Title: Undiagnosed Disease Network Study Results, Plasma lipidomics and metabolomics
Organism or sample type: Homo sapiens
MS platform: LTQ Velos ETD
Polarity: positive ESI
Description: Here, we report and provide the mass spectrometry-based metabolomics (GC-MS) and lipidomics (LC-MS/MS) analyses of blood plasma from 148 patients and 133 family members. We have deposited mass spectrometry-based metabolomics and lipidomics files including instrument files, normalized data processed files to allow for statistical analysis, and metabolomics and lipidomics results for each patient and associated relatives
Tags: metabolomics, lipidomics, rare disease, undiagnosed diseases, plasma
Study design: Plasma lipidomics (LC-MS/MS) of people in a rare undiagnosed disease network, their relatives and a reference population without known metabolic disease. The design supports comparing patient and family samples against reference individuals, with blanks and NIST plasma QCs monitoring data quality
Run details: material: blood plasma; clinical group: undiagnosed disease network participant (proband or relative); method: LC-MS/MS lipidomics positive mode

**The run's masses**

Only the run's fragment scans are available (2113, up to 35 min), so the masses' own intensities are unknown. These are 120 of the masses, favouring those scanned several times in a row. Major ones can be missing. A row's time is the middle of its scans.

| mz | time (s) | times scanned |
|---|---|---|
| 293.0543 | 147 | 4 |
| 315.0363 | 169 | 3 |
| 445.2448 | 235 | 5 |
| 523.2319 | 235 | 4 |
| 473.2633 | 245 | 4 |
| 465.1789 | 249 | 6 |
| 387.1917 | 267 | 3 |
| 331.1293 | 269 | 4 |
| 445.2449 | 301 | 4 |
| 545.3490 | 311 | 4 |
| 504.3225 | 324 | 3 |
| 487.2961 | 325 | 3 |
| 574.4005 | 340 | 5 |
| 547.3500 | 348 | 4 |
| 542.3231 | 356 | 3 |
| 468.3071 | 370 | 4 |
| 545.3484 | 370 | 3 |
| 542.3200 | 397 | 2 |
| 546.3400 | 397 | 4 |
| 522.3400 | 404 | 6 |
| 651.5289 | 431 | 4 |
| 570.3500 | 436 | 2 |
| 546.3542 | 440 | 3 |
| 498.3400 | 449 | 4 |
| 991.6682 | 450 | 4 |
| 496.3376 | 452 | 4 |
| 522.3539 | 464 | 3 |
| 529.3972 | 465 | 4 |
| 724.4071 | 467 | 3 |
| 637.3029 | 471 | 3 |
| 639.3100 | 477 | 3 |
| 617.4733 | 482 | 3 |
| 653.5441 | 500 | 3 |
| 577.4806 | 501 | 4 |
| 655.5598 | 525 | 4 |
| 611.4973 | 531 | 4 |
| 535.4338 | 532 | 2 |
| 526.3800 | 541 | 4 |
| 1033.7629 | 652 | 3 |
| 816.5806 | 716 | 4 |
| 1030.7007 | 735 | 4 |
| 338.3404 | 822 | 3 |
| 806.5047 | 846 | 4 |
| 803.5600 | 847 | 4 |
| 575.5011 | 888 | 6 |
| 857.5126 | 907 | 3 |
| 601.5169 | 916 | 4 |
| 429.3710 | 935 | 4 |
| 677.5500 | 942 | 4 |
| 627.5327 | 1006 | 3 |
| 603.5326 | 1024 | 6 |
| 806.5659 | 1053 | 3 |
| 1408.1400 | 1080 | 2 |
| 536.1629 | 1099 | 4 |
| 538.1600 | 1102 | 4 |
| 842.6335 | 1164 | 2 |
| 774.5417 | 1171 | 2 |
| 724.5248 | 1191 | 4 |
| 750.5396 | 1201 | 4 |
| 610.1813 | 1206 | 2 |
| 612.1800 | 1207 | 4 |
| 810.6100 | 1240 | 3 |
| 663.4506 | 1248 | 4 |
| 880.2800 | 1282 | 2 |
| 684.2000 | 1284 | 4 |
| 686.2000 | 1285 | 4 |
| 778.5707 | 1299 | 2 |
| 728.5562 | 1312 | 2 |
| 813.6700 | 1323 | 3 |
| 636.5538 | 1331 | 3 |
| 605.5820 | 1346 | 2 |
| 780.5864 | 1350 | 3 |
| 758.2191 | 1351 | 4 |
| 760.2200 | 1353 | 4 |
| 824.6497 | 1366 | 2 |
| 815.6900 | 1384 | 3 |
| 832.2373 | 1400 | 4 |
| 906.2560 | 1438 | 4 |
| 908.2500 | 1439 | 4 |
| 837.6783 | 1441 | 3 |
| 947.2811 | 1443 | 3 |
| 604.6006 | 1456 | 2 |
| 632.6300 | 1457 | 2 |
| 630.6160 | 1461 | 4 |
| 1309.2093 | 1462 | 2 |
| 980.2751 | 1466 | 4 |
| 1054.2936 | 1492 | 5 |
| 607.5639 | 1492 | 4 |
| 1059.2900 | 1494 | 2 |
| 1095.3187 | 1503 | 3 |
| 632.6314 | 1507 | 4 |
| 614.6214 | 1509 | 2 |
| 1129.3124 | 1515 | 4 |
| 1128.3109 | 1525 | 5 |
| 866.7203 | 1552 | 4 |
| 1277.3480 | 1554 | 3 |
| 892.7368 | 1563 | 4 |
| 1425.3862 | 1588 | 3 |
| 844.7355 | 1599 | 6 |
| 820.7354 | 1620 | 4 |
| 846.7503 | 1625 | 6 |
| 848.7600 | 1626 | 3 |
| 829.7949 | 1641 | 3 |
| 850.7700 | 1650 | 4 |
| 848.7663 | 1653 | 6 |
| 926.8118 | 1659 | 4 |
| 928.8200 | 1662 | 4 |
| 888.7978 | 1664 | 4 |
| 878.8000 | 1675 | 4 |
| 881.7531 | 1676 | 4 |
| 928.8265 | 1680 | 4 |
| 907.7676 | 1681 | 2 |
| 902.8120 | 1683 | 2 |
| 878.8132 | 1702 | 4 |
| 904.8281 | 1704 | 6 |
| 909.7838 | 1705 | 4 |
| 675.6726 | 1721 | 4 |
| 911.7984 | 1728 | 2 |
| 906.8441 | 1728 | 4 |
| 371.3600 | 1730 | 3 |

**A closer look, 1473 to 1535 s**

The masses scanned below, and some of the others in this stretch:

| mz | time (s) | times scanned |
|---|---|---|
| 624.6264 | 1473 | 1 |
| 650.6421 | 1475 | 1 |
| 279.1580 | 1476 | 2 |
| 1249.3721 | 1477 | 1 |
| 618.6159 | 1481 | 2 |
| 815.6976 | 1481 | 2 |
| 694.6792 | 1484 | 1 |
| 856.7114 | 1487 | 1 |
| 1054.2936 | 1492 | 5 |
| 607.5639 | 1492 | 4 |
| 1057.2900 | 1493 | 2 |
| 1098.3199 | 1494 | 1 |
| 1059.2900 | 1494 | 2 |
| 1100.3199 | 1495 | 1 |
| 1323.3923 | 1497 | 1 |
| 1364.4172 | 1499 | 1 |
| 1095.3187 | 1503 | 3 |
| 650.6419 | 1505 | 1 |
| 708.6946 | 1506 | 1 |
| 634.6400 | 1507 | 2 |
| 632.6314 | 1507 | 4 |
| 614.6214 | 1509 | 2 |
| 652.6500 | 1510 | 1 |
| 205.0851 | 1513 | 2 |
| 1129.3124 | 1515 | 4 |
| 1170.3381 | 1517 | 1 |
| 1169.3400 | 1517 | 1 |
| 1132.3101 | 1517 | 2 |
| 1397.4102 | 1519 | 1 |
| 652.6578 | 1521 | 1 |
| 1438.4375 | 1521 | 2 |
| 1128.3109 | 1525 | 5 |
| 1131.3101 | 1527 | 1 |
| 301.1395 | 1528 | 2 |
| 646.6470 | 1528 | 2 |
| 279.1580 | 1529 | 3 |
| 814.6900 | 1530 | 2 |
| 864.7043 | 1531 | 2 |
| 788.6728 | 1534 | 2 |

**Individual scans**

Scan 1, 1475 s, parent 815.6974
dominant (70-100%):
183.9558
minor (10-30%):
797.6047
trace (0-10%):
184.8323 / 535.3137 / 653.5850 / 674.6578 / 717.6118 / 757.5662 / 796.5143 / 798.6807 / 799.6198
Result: Composition C47H96N2O6P+; not identified further. A better scan would help confirm this.

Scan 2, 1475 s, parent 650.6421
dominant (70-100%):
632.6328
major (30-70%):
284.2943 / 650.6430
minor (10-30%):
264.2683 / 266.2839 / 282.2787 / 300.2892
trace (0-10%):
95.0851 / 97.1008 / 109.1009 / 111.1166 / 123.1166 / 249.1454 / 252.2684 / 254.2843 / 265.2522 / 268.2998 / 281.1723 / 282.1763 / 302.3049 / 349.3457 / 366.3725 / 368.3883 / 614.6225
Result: Tentatively the lipid Cer 42:1;O2 (C42H83NO3, [M+H]+).
Assigned peaks:
m/z 264.2683 C18H34N+
m/z 265.2522 C18H33O+
m/z 266.2839 C18H36N+
m/z 282.2787 C18H36NO+
m/z 284.2943 C18H38NO+
m/z 300.2892 C18H38NO2+
m/z 302.3049 C18H40NO2+
m/z 368.3883 C24H50NO+
m/z 614.6225 C42H80NO+ (2 H2O lost)
m/z 632.6328 C42H82NO2+ (H2O lost)
m/z 650.6430 C42H84NO3+ precursor

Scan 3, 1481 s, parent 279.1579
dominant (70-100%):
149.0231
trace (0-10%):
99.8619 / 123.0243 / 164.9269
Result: C16H23O4+; most likely C16H22O4 as [M+H]+. No structure assigned.
Structure candidates for C16H22O4 [M+H]+, most likely first:
Octyl hydrogen phthalate, CCCCCCCCOC(=O)c1ccccc1C(=O)O, p=26%
Dibutyl phthalate, CCCCOC(=O)c1ccccc1C(=O)OCCCC, p=5%
Diisobutyl phthalate, CC(C)COC(=O)c1ccccc1C(=O)OCC(C)C, p=5%
something else, p=64%
Assigned peaks:
m/z 149.0231 C8H5O3+

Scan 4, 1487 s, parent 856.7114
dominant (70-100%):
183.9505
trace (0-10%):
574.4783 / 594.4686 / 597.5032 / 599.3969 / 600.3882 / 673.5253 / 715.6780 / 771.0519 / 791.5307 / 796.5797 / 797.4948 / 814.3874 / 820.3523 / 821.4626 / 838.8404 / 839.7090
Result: Best ion formula, uncertain: C50H99NO7P+. A better scan would help confirm this. Some main peaks are unassigned, so the spectrum may be mixed.

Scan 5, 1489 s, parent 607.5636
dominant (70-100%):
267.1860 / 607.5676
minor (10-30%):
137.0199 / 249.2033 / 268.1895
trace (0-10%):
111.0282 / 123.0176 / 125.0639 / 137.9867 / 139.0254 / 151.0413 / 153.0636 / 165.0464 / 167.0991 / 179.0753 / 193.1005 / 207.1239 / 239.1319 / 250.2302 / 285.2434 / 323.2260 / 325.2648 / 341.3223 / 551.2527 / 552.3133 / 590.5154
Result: Composition C39H75O4+; not identified further. A better scan would help confirm this. Some main peaks are unassigned, so the spectrum may be mixed.

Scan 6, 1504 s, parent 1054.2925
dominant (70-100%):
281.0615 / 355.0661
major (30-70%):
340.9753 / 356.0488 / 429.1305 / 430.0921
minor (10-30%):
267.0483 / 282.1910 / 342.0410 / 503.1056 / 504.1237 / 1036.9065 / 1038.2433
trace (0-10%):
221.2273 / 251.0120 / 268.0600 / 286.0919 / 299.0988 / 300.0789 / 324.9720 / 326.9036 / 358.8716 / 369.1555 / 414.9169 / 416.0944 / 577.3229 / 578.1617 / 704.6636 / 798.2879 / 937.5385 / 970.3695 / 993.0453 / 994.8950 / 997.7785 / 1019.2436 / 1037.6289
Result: Likely siloxane background ion. A better scan would help confirm this.

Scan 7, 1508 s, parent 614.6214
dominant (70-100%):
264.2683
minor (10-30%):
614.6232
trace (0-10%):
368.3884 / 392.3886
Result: Tentatively the lipid Cer 42:1;O2 (C42H83NO3, [M+H-2H2O]+).
Assigned peaks:
m/z 264.2683 C18H34N+
m/z 614.6232 C42H80NO+ precursor

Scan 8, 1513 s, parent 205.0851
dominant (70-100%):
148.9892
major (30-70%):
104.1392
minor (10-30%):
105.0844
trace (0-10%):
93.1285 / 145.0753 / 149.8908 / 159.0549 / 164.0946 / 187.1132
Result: Best ion formula, uncertain: C12H13O3+. A better scan would help confirm this. Some main peaks are unassigned, so the spectrum may be mixed.

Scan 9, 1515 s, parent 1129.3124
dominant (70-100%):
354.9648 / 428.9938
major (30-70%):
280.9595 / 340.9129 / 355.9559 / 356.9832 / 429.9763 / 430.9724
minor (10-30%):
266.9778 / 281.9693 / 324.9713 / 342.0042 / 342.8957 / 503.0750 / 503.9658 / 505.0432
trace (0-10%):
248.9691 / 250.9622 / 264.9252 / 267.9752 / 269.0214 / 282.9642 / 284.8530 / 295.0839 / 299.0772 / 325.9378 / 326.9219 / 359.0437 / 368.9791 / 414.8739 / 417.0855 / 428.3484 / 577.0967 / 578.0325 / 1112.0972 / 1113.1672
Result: Likely siloxane background ion. A better scan would help confirm this.

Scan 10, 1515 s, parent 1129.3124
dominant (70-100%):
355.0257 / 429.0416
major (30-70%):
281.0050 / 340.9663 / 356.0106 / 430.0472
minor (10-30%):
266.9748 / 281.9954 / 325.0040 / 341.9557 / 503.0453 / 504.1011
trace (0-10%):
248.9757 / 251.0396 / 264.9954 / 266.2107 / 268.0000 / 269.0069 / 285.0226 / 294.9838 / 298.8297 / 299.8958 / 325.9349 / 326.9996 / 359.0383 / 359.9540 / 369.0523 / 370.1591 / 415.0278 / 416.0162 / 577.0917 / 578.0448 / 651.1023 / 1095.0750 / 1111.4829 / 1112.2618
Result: Likely siloxane background ion. A better scan would help confirm this.

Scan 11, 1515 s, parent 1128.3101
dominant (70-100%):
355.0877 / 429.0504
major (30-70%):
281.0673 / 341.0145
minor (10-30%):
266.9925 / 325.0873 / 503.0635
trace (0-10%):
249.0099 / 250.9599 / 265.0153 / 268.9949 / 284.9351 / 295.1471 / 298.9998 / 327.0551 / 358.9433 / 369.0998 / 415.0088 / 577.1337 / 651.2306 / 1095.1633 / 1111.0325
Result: Likely siloxane background ion. A better scan would help confirm this.

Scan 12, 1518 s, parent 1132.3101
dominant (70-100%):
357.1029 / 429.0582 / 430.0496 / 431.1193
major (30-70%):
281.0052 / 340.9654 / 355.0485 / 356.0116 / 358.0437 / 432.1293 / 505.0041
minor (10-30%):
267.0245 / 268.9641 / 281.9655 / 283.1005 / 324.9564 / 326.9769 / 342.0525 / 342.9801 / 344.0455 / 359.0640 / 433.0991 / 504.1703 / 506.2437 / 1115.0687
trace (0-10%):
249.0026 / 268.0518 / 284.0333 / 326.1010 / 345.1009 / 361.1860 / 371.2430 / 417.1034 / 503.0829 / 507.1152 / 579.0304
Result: Likely siloxane background ion. A better scan would help confirm this.

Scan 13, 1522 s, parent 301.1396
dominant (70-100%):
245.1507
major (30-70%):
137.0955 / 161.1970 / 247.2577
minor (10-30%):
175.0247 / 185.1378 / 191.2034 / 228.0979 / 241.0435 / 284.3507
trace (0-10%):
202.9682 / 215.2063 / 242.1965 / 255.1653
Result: Best ion formula, uncertain: C16H22NaO4+. A better scan would help confirm this.

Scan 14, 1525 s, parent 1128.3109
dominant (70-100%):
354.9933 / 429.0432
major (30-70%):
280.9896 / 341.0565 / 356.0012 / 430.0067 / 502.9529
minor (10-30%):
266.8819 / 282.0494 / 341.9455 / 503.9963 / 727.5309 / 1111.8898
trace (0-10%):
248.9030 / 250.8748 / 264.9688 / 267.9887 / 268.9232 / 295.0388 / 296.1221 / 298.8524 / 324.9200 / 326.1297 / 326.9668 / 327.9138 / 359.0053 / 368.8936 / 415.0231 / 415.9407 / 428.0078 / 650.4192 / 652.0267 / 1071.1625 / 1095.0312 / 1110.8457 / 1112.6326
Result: Likely siloxane background ion. A better scan would help confirm this.

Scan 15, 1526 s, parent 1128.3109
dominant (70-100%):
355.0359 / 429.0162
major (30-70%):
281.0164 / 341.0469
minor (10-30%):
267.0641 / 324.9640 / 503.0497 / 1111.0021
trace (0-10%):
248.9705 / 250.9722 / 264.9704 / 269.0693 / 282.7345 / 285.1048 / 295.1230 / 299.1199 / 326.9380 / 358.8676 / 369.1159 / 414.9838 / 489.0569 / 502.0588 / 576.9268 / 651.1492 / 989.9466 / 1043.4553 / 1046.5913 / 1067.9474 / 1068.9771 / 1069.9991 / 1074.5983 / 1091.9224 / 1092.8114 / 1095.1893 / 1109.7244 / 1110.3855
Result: Likely siloxane background ion. A better scan would help confirm this.

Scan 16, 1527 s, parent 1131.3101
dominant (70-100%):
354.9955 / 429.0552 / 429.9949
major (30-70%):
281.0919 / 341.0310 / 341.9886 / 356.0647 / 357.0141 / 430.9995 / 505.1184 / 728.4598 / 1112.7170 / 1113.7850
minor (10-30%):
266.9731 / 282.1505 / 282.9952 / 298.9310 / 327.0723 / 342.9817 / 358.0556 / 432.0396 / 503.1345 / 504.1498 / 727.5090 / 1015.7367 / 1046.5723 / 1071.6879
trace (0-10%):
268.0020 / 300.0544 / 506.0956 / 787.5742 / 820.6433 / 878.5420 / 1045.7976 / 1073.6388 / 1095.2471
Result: Likely siloxane background ion. A better scan would help confirm this.

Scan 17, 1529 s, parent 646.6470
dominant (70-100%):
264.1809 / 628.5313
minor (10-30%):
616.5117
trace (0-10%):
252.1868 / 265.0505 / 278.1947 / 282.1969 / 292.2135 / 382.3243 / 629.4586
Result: Composition C43H84NO2+; not identified further. A better scan would help confirm this. Some main peaks are unassigned, so the spectrum may be mixed.

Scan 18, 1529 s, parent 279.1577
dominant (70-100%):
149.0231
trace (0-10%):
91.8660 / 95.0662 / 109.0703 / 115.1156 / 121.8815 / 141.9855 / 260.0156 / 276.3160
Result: C16H23O4+; most likely C16H22O4 as [M+H]+. No structure assigned.
Structure candidates for C16H22O4 [M+H]+, most likely first:
Diisobutyl phthalate, CC(C)COC(=O)c1ccccc1C(=O)OCC(C)C, p=29%
Dibutyl phthalate, CCCCOC(=O)c1ccccc1C(=O)OCCCC, p=8%
Octyl hydrogen phthalate, CCCCCCCCOC(=O)c1ccccc1C(=O)O, p=7%
something else, p=56%
Assigned peaks:
m/z 149.0231 C8H5O3+

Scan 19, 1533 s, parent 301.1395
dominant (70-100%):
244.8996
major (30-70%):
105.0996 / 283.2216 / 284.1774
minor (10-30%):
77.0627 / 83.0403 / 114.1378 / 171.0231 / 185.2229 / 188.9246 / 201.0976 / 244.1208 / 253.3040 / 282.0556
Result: Best ion formula, uncertain: C16H22NaO4+. A better scan would help confirm this.

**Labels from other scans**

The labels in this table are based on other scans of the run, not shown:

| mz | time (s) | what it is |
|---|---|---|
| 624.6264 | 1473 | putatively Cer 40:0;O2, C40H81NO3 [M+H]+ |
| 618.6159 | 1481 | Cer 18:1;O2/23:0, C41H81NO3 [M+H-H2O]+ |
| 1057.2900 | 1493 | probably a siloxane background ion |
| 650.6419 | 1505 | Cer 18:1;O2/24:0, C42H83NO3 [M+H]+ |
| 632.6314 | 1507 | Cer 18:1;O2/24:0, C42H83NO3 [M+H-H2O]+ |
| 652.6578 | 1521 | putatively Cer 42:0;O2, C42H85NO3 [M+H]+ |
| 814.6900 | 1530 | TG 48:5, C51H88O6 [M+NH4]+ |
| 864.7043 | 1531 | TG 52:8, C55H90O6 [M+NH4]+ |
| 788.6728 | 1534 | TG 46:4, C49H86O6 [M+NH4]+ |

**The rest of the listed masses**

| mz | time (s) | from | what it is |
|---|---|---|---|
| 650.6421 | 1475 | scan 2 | tentatively Cer 42:1;O2, C42H83NO3 [M+H]+ |
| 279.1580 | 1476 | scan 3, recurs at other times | probably C16H22O4 [M+H]+ (perhaps background, or a peak's tail) |
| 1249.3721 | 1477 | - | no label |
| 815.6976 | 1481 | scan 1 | probably C47H96N2O6P+ |
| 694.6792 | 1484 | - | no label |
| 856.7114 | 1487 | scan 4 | tentatively C50H99NO7P+ (the spectrum may be mixed) |
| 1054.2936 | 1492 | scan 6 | probably a siloxane background ion |
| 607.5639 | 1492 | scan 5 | probably C39H75O4+ (the spectrum may be mixed) |
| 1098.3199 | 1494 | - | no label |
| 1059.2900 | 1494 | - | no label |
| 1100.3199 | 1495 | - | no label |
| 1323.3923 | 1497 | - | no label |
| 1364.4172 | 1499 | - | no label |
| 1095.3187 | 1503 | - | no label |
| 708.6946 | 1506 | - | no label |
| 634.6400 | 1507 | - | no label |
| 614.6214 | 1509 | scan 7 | tentatively Cer 42:1;O2, C42H83NO3 [M+H-2H2O]+ |
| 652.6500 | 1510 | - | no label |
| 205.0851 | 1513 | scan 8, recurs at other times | tentatively C12H13O3+ (the spectrum may be mixed) (perhaps background, or a peak's tail) |
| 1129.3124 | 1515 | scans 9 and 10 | probably a siloxane background ion |
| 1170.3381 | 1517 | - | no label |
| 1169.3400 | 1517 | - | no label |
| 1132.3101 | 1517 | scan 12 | probably a siloxane background ion |
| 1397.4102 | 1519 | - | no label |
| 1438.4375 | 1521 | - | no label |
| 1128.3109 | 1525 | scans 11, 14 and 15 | probably a siloxane background ion |
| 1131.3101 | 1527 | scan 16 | probably a siloxane background ion |
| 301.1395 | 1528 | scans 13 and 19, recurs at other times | tentatively C16H22NaO4+ (perhaps background, or a peak's tail) |
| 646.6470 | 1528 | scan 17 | probably C43H84NO2+ (the spectrum may be mixed) |
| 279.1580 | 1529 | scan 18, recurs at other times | probably C16H22O4 [M+H]+ (perhaps background, or a peak's tail) |